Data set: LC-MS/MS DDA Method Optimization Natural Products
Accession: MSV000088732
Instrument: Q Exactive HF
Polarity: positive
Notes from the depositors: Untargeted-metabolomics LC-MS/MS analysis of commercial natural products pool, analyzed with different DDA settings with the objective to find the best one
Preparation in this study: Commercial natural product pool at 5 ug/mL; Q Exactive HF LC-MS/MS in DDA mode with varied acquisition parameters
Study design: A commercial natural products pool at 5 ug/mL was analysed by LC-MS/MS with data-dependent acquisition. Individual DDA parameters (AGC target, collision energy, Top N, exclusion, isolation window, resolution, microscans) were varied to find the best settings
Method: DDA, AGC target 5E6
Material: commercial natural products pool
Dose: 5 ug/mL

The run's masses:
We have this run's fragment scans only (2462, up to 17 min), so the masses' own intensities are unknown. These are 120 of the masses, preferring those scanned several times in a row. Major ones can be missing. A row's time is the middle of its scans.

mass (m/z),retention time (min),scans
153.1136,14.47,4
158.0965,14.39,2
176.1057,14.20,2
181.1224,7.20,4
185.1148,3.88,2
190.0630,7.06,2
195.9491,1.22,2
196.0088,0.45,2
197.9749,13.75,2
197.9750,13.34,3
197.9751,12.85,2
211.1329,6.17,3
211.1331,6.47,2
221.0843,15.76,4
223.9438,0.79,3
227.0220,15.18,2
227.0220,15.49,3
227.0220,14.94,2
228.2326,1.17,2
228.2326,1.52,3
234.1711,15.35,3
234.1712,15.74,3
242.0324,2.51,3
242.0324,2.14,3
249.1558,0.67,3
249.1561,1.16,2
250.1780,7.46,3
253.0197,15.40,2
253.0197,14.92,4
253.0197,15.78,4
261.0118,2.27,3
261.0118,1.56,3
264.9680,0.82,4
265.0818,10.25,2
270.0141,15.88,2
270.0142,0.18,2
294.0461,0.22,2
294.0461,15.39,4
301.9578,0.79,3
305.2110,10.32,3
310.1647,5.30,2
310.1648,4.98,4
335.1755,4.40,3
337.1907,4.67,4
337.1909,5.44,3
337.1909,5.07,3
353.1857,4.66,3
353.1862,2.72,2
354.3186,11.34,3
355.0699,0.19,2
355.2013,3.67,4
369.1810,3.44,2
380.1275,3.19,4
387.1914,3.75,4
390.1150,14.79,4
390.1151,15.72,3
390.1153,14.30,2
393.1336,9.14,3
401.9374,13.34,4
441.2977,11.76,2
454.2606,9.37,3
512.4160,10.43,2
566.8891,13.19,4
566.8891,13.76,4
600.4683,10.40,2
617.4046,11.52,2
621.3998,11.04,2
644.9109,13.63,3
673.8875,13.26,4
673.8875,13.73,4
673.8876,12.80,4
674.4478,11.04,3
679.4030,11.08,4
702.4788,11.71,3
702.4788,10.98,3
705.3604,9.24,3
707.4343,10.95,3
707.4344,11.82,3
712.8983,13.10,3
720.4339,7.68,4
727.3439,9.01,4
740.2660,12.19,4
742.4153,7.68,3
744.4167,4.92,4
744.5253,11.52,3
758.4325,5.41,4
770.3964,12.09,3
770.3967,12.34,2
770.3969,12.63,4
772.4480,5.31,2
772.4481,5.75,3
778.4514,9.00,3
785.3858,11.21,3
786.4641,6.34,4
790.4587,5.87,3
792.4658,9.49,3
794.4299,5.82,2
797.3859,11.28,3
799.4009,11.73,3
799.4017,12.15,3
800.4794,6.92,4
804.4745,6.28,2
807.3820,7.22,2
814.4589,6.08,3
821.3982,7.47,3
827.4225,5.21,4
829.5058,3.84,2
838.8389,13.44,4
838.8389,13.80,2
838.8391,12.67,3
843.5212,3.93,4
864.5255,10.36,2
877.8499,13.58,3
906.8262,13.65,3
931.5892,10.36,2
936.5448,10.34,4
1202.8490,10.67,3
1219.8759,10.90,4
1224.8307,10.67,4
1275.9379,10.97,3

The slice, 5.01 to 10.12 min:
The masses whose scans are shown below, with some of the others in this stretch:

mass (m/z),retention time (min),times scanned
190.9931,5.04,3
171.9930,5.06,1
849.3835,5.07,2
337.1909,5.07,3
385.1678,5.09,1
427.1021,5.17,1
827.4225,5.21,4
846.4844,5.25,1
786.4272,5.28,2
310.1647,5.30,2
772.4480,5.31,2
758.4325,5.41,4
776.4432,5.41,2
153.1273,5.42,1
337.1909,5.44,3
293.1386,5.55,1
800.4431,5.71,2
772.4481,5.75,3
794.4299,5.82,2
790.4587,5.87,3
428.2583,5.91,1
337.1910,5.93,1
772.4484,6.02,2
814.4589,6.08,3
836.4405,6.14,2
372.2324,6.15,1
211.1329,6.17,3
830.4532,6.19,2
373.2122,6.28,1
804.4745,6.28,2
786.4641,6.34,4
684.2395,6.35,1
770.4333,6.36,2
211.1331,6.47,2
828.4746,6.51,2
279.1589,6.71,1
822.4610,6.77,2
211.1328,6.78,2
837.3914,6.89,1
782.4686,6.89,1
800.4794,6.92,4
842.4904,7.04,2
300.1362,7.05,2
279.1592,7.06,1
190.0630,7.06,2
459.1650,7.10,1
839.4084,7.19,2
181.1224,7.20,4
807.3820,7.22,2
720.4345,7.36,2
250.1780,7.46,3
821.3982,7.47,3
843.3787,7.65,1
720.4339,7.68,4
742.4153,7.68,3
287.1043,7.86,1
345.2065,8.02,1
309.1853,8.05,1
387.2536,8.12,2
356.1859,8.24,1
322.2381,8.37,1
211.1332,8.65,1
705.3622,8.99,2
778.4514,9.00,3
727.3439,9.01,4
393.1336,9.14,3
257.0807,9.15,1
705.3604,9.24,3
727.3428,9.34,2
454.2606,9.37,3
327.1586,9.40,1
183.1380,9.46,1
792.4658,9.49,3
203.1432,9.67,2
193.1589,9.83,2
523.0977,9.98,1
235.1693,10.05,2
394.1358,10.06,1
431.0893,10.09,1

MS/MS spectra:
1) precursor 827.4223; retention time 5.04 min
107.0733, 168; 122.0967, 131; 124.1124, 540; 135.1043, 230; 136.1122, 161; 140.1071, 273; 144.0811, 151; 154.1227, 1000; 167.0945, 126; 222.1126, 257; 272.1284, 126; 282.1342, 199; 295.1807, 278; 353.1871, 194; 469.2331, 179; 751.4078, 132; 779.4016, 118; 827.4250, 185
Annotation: C46H59N4O10+; most likely C46H58N4O10 as [M+H]+. No structure assigned.
Assigned peaks: 107.0733: C7H9N+•; 122.0967: C8H12N+; 124.1124: C8H14N+; 135.1043: C9H13N+•; 136.1122: C9H14N+; 140.1071: C8H14NO+; 144.0811: C10H10N+; 154.1227: C9H16NO+; 167.0945: C9H13NO2+•; 222.1126: C12H16NO3+; 272.1284: C16H18NO3+; 282.1342: C14H20NO5+; 295.1807: C19H23N2O+; 353.1871: C21H25N2O3+; 469.2331: C26H33N2O6+; 751.4078: C44H55N4O7+ (loss of C2H4O3); 779.4016: C45H55N4O8+ (loss of CH4O2); 827.4250: precursor
Possible structures for C46H58N4O10 [M+H]+ (probability): CCC1(O)CC2CN(CCc3c([nH]c4ccccc34)C(C(=O)OC)(c3cc4c(cc3OC)N(C)C3C(O)(C(=O)OC)C(OC(C)=O)C5(CC)C=CC[N+]6([O-])CCC43C56)C2)C1: 0.10; CCC1(O)CC2CC(C(=O)OC)(c3cc4c(cc3OC)N(C)C3C(O)(C(=O)OC)C(OC(C)=O)C5(CC)C=CCN6CCC43C65)c3[nH]c4ccccc4c3CC[N+]([O-])(C2)C1: 0.07; CCC1(O)CC2CN(CCc3c([nH]c4ccccc34)C(C(=O)OC)(c3cc4c(cc3OC)N(C)C3C(O)(C(=O)OC)C(OC(=O)CO)C5(CC)C=CCN6CCC43C65)C2)C1: 0.07; other: 0.76

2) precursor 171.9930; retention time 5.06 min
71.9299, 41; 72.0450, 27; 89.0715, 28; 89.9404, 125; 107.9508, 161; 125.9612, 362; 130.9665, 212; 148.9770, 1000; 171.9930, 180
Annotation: Likely inorganic or metal-containing ion.

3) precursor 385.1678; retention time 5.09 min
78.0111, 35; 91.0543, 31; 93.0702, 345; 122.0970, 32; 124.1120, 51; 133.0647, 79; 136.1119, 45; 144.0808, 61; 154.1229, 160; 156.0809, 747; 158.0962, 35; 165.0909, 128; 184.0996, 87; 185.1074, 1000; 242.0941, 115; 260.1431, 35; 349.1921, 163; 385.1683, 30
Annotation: Best ion formula, uncertain: C22H26ClN2O2+.
Assigned peaks: 93.0702: C7H9+; 124.1120: C8H14N+; 133.0647: C9H9O+; 136.1119: C9H14N+; 144.0808: C10H10N+; 154.1229: C9H16NO+; 156.0809: C11H10N+; 165.0909: C10H13O2+; 185.1074: C12H13N2+; 242.0941: C12H17ClNO2+; 349.1921: C22H25N2O2+ (loss of HCl); 385.1683: precursor

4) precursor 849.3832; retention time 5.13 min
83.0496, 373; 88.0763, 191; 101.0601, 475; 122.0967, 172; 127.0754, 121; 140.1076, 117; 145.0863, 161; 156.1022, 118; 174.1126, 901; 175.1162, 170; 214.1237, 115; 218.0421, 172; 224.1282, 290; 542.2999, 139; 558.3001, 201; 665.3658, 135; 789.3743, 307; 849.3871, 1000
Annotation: [M+K]+ of C46H58N4O9; probably vinblastine, CCC1(O)CC2CN(CCc3c([nH]c4ccccc34)C(C(=O)OC)(c3cc4c(cc3OC)N(C)C3C(O)(C(=O)OC)C(OC(C)=O)C5(CC)C=CCN6CCC43C65)C2)C1 or a near isomer. A better scan would help confirm this.
Assigned peaks: 83.0496: C5H7O+; 88.0763: C4H10NO+; 101.0601: C5H9O2+; 122.0967: C8H12N+; 127.0754: C7H11O2+; 140.1076: C8H14NO+; 145.0863: C7H13O3+; 156.1022: C8H14NO2+; 174.1126: C8H16NO3+; 214.1237: C14H16NO+; 218.0421: C6H13KNO5+; 224.1282: C12H18NO3+; 542.2999: C28H45KN3O5+; 789.3743: C45H56KN3O7+•; 849.3871: precursor
Possible structures for C46H58N4O9 [M+K]+ (probability): vinblastine, CCC1(O)CC2CN(CCc3c([nH]c4ccccc34)C(C(=O)OC)(c3cc4c(cc3OC)N(C)C3C(O)(C(=O)OC)C(OC(C)=O)C5(CC)C=CCN6CCC43C65)C2)C1: 0.18; Vinrosidine, CCC1CN2CCc3c([nH]c4ccccc34)C(C(=O)OC)(c3cc4c(cc3OC)N(C)C3C(O)(C(=O)OC)C(OC(C)=O)C5(CC)C=CCN6CCC43C65)CC(C2)C1O: 0.03; other: 0.79

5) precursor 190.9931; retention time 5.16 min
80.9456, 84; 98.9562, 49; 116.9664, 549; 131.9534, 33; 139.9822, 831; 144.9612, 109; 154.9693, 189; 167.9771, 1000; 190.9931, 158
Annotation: Likely inorganic or metal-containing ion.

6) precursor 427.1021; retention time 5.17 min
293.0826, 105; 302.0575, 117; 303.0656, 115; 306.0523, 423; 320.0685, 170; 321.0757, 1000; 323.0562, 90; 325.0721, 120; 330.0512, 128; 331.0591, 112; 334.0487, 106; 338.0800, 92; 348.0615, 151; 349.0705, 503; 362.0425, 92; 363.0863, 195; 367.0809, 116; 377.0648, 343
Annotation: C22H19O9+; most likely C22H18O9 as [M+H]+. No structure assigned.
Assigned peaks: 302.0575: C19H10O4+•; 303.0656: C19H11O4+; 306.0523: C18H10O5+•; 320.0685: C19H12O5+•; 321.0757: C19H13O5+; 323.0562: C18H11O6+; 325.0721: C18H13O6+; 334.0487: C19H10O6+•; 349.0705: C20H13O6+ (loss of C2H6O3); 363.0863: C21H15O6+ (loss of CH2O2 + H2O); 367.0809: C20H15O7+ (loss of C2H4O2); 377.0648: C21H13O7+

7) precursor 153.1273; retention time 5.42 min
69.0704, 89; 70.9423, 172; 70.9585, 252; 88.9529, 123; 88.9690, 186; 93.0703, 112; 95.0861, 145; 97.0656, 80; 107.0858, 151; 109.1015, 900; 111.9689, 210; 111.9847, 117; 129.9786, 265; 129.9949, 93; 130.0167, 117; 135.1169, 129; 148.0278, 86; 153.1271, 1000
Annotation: Ion formula C10H17O+; adduct and structure open.

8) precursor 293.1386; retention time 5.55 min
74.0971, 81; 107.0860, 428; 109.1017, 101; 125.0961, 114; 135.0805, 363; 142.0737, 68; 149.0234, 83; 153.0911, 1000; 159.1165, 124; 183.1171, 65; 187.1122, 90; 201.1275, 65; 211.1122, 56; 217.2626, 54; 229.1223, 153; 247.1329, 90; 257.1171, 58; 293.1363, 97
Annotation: C16H21O5+; most likely C16H20O5 as [M+H]+. No structure assigned.
Assigned peaks: 107.0860: C8H11+; 109.1017: C8H13+; 125.0961: C8H13O+; 135.0805: C9H11O+; 149.0234: C8H5O3+; 153.0911: C9H13O2+; 159.1165: C12H15+; 183.1171: C14H15+; 187.1122: C13H15O+; 201.1275: C14H17O+ (loss of C2H4O4); 211.1122: C15H15O+; 229.1223: C15H17O2+ (loss of CH2O2 + H2O); 247.1329: C15H19O3+ (loss of CH2O2); 257.1171: C16H17O3+ (loss of 2 H2O); 293.1363: precursor

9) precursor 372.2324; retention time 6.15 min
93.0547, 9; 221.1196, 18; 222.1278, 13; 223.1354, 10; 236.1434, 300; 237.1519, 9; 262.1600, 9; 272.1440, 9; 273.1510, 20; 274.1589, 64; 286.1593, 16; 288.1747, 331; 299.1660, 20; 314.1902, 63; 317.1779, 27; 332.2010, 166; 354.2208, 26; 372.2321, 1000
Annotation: Ion formula C26H30NO+; adduct and structure open.
Assigned peaks: 236.1434: C17H18N+; 274.1589: C20H20N+ (loss of C6H10O); 286.1593: C21H20N+ (loss of C5H10O); 288.1747: C21H22N+ (loss of C5H8O); 314.1902: C23H24N+ (loss of C3H6O); 332.2010: C23H26NO+ (loss of C3H4); 372.2321: precursor

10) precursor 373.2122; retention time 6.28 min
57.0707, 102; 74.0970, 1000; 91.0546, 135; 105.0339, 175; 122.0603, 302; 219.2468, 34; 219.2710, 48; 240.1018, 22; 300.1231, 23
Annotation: Best ion formula, uncertain: C21H29N2O4+.
Assigned peaks: 57.0707: C4H9+; 74.0970: C4H12N+; 91.0546: C7H7+; 105.0339: C7H5O+; 122.0603: C7H8NO+

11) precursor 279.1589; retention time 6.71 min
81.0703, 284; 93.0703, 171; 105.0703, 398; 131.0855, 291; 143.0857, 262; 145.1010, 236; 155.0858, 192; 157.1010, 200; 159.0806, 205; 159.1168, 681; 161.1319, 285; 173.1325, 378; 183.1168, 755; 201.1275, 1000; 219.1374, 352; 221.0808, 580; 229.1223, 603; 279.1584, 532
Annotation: Ion formula C16H23O4+; adduct and structure open. Class: Prenol lipids.
Assigned peaks: 81.0703: C6H9+; 93.0703: C7H9+; 105.0703: C8H9+; 131.0855: C10H11+; 143.0857: C11H11+; 145.1010: C11H13+; 157.1010: C12H13+; 159.0806: C11H11O+; 159.1168: C12H15+; 161.1319: C12H17+; 173.1325: C13H17+; 183.1168: C14H15+; 201.1275: C14H17O+ (loss of C2H6O3); 219.1374: C14H19O2+ (loss of C2H4O2); 221.0808: C12H13O4+ (loss of C4H10); 229.1223: C15H17O2+; 279.1584: precursor

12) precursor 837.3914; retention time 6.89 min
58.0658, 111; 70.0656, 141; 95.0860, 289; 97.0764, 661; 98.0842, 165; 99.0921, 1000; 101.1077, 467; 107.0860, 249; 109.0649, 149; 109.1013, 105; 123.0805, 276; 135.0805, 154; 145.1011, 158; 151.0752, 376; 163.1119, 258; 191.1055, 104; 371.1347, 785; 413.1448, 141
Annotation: C43H57N4O13+; most likely C43H56N4O13 as [M+H]+. No structure assigned. Class: Naphthofurans.
Assigned peaks: 58.0658: C3H8N+; 70.0656: C4H8N+; 95.0860: C7H11+; 97.0764: C5H9N2+; 99.0921: C5H11N2+; 101.1077: C5H13N2+; 107.0860: C8H11+; 109.0649: C7H9O+; 109.1013: C8H13+; 123.0805: C8H11O+; 135.0805: C9H11O+; 145.1011: C11H13+; 151.0752: C9H11O2+; 163.1119: C11H15O+; 191.1055: C10H13N3O+•

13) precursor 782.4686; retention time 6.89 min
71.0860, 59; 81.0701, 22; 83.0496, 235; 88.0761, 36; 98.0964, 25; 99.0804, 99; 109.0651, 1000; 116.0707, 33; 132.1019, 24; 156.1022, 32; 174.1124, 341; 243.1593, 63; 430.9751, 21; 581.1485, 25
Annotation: Ion formula C41H68NO13+; adduct and structure open.
Assigned peaks: 71.0860: C5H11+; 83.0496: C5H7O+; 99.0804: C6H11O+; 109.0651: C7H9O+; 174.1124: C8H16NO3+; 243.1593: C13H23O4+

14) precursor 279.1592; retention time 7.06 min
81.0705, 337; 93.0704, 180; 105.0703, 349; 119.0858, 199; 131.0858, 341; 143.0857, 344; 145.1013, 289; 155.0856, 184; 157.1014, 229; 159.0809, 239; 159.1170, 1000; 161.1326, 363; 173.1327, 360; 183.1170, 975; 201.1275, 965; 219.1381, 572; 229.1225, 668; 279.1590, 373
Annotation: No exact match. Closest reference: Burrodin, C=C1C(=O)OC2CC(C)C3C(O)CC(=O)C3(C)CC12 ([M+H]+ 265.1434), shifted by +14.0157 (+CH2). Ion C16H23O4+, neutral C16H22O4. Probably one more CH2 (methylated form or homolog); the site is not known. The scaffold is a hypothesis.
Assigned peaks: 81.0705: C6H9+; 93.0704: C7H9+; 105.0703: C8H9+; 119.0858: C9H11+; 131.0858: C10H11+; 143.0857: C11H11+; 145.1013: C11H13+; 157.1014: C12H13+; 159.0809: C11H11O+; 159.1170: C12H15+; 161.1326: C12H17+; 173.1327: C13H17+; 183.1170: C14H15+; 201.1275: C14H17O+ (loss of C2H6O3); 219.1381: C14H19O2+ (loss of C2H4O2); 229.1225: C15H17O2+; 279.1590: precursor

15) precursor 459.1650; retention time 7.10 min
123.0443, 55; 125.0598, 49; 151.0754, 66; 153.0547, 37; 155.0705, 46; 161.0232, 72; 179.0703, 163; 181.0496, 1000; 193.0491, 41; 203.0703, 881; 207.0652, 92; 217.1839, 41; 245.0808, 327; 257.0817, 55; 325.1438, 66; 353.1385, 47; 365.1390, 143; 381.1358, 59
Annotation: Best ion formula, uncertain: C24H27O9+.
Assigned peaks: 123.0443: C7H7O2+; 125.0598: C7H9O2+; 151.0754: C9H11O2+; 155.0705: C8H11O3+; 161.0232: C9H5O3+; 179.0703: C10H11O3+; 181.0496: C9H9O4+; 193.0491: C10H9O4+; 203.0703: C12H11O3+; 207.0652: C11H11O4+; 245.0808: C14H13O4+; 257.0817: C15H13O4+; 325.1438: C20H21O4+; 353.1385: C21H21O5+; 365.1390: C22H21O5+ (loss of C2H6O4)

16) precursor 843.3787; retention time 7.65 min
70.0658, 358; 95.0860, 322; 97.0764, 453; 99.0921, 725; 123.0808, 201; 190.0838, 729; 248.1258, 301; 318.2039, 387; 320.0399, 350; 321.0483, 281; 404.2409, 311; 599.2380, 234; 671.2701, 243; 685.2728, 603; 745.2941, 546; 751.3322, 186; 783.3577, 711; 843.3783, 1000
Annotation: C43H56N4NaO12+; most likely C43H56N4O12 as [M+Na]+. No structure assigned. Class: Naphthofurans.
Assigned peaks: 70.0658: C4H8N+; 95.0860: C7H11+; 97.0764: C5H9N2+; 99.0921: C5H11N2+; 123.0808: C8H11O+; 190.0838: C9H13NNaO2+; 248.1258: C12H19NNaO3+; 318.2039: C17H29NNaO3+; 320.0399: C14H10NO8+; 321.0483: C15H10N2NaO5+; 745.2941: C38H46N2NaO12+ (loss of C5H10N2); 783.3577: C41H52N4NaO10+ (loss of C2H4O2); 843.3783: precursor

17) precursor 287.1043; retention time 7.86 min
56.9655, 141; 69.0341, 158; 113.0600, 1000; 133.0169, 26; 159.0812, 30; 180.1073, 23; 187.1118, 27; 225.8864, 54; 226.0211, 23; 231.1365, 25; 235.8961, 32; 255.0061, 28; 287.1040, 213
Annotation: Best ion formula, uncertain: C15H20KO3+. This ion alone may not settle the call.
Assigned peaks: 69.0341: C4H5O+; 113.0600: C6H9O2+; 287.1040: precursor

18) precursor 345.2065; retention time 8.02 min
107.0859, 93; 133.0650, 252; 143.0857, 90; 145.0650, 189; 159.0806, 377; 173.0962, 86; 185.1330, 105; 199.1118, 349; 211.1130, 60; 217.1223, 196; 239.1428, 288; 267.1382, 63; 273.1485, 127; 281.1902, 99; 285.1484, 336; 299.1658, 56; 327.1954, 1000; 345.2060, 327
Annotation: Ion formula C21H29O4+; adduct and structure open.
Assigned peaks: 107.0859: C8H11+; 133.0650: C9H9O+; 143.0857: C11H11+; 145.0650: C10H9O+; 159.0806: C11H11O+; 173.0962: C12H13O+; 185.1330: C14H17+; 199.1118: C14H15O+; 211.1130: C15H15O+; 217.1223: C14H17O2+; 239.1428: C17H19O+; 267.1382: C18H19O2+; 273.1485: C17H21O3+ (loss of C4H8O); 281.1902: C20H25O+ (loss of CH2O2 + H2O); 285.1484: C18H21O3+ (loss of C3H8O); 327.1954: C21H27O3+ (loss of H2O); 345.2060: precursor

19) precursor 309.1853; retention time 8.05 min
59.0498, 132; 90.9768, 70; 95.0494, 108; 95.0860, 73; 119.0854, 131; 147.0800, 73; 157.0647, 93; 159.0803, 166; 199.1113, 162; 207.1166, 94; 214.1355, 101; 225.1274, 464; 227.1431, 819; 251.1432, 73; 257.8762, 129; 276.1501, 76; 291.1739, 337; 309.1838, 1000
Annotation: Ion formula C21H25O2+; adduct and structure open.
Assigned peaks: 59.0498: C3H7O+; 95.0494: C6H7O+; 95.0860: C7H11+; 119.0854: C9H11+; 147.0800: C10H11O+; 157.0647: C11H9O+; 159.0803: C11H11O+; 199.1113: C14H15O+; 207.1166: C16H15+; 214.1355: C15H18O+•; 225.1274: C16H17O+ (loss of C5H8O); 227.1431: C16H19O+ (loss of C5H6O); 251.1432: C18H19O+ (loss of C3H6O); 291.1739: C21H23O+ (loss of H2O); 309.1838: precursor

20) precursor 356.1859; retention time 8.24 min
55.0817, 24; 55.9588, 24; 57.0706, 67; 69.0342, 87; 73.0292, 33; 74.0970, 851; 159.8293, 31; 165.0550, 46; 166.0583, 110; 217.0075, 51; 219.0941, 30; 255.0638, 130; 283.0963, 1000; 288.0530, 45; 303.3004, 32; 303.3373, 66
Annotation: Ion formula C21H26NO4+; adduct and structure open.
Assigned peaks: 57.0706: C4H9+; 69.0342: C4H5O+; 74.0970: C4H12N+; 165.0550: C9H9O3+; 283.0963: C17H15O4+ (loss of C4H11N)

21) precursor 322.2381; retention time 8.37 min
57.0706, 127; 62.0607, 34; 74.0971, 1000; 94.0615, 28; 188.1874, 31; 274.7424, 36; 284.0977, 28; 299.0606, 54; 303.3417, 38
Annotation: Ion formula C19H32NO3+; adduct and structure open.
Assigned peaks: 57.0706: C4H9+; 74.0971: C4H12N+

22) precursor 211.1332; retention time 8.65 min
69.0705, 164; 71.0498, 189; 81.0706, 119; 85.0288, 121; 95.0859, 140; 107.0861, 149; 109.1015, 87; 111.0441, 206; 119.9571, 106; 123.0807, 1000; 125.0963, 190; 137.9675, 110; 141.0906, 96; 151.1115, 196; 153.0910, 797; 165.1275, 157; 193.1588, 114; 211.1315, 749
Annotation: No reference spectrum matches. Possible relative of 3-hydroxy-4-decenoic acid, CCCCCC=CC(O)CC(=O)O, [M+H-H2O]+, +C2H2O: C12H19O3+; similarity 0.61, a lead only. Ranked ion formulas (unconfirmed): C12H19O3+ 0.88. Assuming C12H19O3+: assigned product ions: 165.1275 C11H17O+, 153.0910 C9H13O2+, 151.1115 C10H15O+, 141.0906 C8H13O2+, 125.0963 C8H13O+, 123.0807 C8H11O+, 111.0441 C6H7O2+, 109.1015 C8H13+, 107.0861 C8H11+, 95.0859 C7H11+, 85.0288 C4H5O2+, 81.0706 C6H9+, 71.0498 C4H7O+, 69.0705 C5H9+. Neutral losses: CH2O2 to 165.1275, C2H4O2 to 151.1115.

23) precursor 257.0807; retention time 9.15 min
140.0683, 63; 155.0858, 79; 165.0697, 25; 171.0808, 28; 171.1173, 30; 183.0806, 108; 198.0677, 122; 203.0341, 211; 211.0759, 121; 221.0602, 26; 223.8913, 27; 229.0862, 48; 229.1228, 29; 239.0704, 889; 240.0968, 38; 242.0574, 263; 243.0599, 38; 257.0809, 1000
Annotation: Ion formula C15H13O4+; adduct and structure open.
Assigned peaks: 155.0858: C12H11+; 183.0806: C13H11O+ (loss of C2H2O3); 198.0677: C13H10O2+•; 203.0341: C11H7O4+ (loss of C4H6); 211.0759: C14H11O2+ (loss of CH2O2); 229.0862: C14H13O3+ (loss of CO); 239.0704: C15H11O3+ (loss of H2O); 242.0574: C14H10O4+•; 257.0809: precursor

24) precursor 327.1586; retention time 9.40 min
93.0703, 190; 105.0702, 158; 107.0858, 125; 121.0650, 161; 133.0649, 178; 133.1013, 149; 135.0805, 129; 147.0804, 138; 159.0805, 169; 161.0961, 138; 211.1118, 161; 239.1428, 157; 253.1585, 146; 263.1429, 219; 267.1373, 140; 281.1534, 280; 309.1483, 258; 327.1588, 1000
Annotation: Ion formula C20H23O4+; adduct and structure open.
Assigned peaks: 93.0703: C7H9+; 105.0702: C8H9+; 107.0858: C8H11+; 121.0650: C8H9O+; 133.0649: C9H9O+; 133.1013: C10H13+; 135.0805: C9H11O+; 147.0804: C10H11O+; 159.0805: C11H11O+; 161.0961: C11H13O+; 211.1118: C15H15O+; 239.1428: C17H19O+ (loss of C3H4O3); 253.1585: C18H21O+ (loss of C2H2O3); 263.1429: C19H19O+ (loss of CH2O2 + H2O); 267.1373: C18H19O2+ (loss of C2H4O2); 281.1534: C19H21O2+ (loss of CH2O2); 309.1483: C20H21O3+ (loss of H2O); 327.1588: precursor

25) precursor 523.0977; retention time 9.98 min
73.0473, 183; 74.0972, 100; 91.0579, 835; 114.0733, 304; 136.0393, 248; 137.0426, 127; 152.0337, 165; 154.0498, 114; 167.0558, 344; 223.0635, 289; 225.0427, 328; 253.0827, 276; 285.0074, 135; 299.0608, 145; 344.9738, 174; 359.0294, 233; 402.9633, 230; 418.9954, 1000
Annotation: Likely siloxane background ion.

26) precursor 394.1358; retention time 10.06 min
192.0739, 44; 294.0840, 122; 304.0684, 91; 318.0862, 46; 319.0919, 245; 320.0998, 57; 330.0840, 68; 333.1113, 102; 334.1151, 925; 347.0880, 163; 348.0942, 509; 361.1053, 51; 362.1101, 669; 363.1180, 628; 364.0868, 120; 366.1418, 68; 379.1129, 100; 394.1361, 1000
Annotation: Best ion formula, uncertain: C23H21O6+. The selected precursor is its M+1 isotope peak.

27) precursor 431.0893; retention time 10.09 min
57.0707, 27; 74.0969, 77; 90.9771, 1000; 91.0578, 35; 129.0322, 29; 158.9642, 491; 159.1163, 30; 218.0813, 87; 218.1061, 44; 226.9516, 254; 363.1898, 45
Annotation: Likely inorganic or metal-containing ion.

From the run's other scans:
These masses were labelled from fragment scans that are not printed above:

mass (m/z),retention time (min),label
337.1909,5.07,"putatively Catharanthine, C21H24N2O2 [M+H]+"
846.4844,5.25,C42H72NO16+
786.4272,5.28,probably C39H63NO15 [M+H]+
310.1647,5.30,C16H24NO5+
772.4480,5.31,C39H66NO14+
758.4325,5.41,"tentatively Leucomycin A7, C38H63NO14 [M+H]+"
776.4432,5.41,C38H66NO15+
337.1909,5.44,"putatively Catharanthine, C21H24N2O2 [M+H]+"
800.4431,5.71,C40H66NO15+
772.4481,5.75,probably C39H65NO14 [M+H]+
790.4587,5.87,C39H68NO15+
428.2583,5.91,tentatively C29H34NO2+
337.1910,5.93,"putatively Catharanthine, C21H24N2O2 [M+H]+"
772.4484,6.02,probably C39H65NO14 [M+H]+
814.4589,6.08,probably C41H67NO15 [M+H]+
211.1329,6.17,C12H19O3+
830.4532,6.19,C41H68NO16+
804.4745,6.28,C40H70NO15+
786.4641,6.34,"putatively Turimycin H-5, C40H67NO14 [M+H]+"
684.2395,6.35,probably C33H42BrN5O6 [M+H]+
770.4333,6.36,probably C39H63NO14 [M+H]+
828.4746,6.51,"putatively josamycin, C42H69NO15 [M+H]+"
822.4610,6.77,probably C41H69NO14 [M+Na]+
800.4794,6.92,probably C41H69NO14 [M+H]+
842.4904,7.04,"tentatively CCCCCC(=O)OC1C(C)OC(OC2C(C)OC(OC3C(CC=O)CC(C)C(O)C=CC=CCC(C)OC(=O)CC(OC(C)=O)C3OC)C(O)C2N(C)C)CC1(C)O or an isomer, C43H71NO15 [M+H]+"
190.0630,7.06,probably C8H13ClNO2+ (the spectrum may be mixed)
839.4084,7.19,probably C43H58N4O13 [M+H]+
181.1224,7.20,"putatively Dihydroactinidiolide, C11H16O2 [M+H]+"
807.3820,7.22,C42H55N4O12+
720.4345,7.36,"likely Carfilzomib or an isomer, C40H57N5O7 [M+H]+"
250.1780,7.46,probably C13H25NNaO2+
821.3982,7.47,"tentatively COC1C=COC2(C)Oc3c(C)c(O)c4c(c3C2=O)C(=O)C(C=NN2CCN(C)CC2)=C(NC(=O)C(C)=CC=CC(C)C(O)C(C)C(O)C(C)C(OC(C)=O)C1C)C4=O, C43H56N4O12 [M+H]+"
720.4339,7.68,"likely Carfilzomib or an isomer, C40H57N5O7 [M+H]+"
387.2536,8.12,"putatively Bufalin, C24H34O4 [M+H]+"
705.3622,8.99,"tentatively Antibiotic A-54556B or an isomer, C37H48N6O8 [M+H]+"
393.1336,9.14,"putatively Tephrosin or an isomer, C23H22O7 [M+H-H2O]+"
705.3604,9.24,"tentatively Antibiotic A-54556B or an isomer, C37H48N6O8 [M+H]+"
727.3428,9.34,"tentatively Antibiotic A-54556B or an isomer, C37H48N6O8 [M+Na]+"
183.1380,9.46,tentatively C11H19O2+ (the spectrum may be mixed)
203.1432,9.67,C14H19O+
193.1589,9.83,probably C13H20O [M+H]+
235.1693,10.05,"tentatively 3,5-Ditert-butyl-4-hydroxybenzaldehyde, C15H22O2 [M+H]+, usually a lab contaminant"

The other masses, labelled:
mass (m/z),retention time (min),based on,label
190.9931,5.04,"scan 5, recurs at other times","probably an inorganic or metal-containing ion (perhaps background, or a peak's tail)"
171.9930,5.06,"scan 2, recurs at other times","probably an inorganic or metal-containing ion (perhaps background, or a peak's tail)"
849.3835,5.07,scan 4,"likely vinblastine or an isomer, C46H58N4O9 [M+K]+"
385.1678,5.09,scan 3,tentatively C22H26ClN2O2+
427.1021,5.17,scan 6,probably C22H18O9 [M+H]+
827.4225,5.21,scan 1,probably C46H58N4O10 [M+H]+
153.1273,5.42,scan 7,probably C10H17O+
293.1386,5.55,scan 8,probably C16H20O5 [M+H]+
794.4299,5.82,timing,probably [M+Na]+ of the molecule that gives 772.4481 (C39H65NO14)
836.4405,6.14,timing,probably [M+Na]+ of the molecule that gives 814.4589 (C41H67NO15)
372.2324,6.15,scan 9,C26H30NO+
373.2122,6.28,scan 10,tentatively C21H29N2O4+
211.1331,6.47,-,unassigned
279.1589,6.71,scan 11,C16H23O4+
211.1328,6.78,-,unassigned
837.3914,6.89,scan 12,probably C43H56N4O13 [M+H]+
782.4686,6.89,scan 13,C41H68NO13+
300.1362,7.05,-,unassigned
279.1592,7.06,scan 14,probably C16H22O4 [M+H]+
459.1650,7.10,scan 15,tentatively C24H27O9+
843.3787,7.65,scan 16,probably C43H56N4O12 [M+Na]+
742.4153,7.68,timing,probably [M+Na]+ of the molecule that gives 720.4339 (likely Carfilzomib or an isomer)
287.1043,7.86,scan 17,tentatively C15H20KO3+
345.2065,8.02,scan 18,C21H29O4+
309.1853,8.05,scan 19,C21H25O2+
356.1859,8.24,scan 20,C21H26NO4+
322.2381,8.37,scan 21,C19H32NO3+
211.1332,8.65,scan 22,unassigned
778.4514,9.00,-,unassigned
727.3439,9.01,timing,probably [M+Na]+ of the molecule that gives 705.3622 (tentatively Antibiotic A-54556B or an isomer)
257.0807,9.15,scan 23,C15H13O4+
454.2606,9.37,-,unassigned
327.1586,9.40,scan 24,C20H23O4+
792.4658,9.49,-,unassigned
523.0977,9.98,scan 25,probably a siloxane background ion
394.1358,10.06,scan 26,perhaps an isotope peak of C23H21O6+
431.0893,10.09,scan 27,probably an inorganic or metal-containing ion

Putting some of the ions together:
- At 5.75 min, 2 masses probably come from one molecule, C39H65NO14: 772.4481 [M+H]+ and 794.4299 [M+Na]+.
- At 6.08 min, 2 masses probably come from one molecule, C41H67NO15: 814.4589 [M+H]+ and 836.4405 [M+Na]+.
- At 7.68 min, 2 masses probably come from one molecule, likely Carfilzomib or an isomer (C40H57N5O7): 720.4339 [M+H]+ and 742.4153 [M+Na]+.
- At 8.99 min, 2 masses probably come from one molecule, tentatively Antibiotic A-54556B or an isomer (C37H48N6O8): 705.3622 [M+H]+ and 727.3439 [M+Na]+.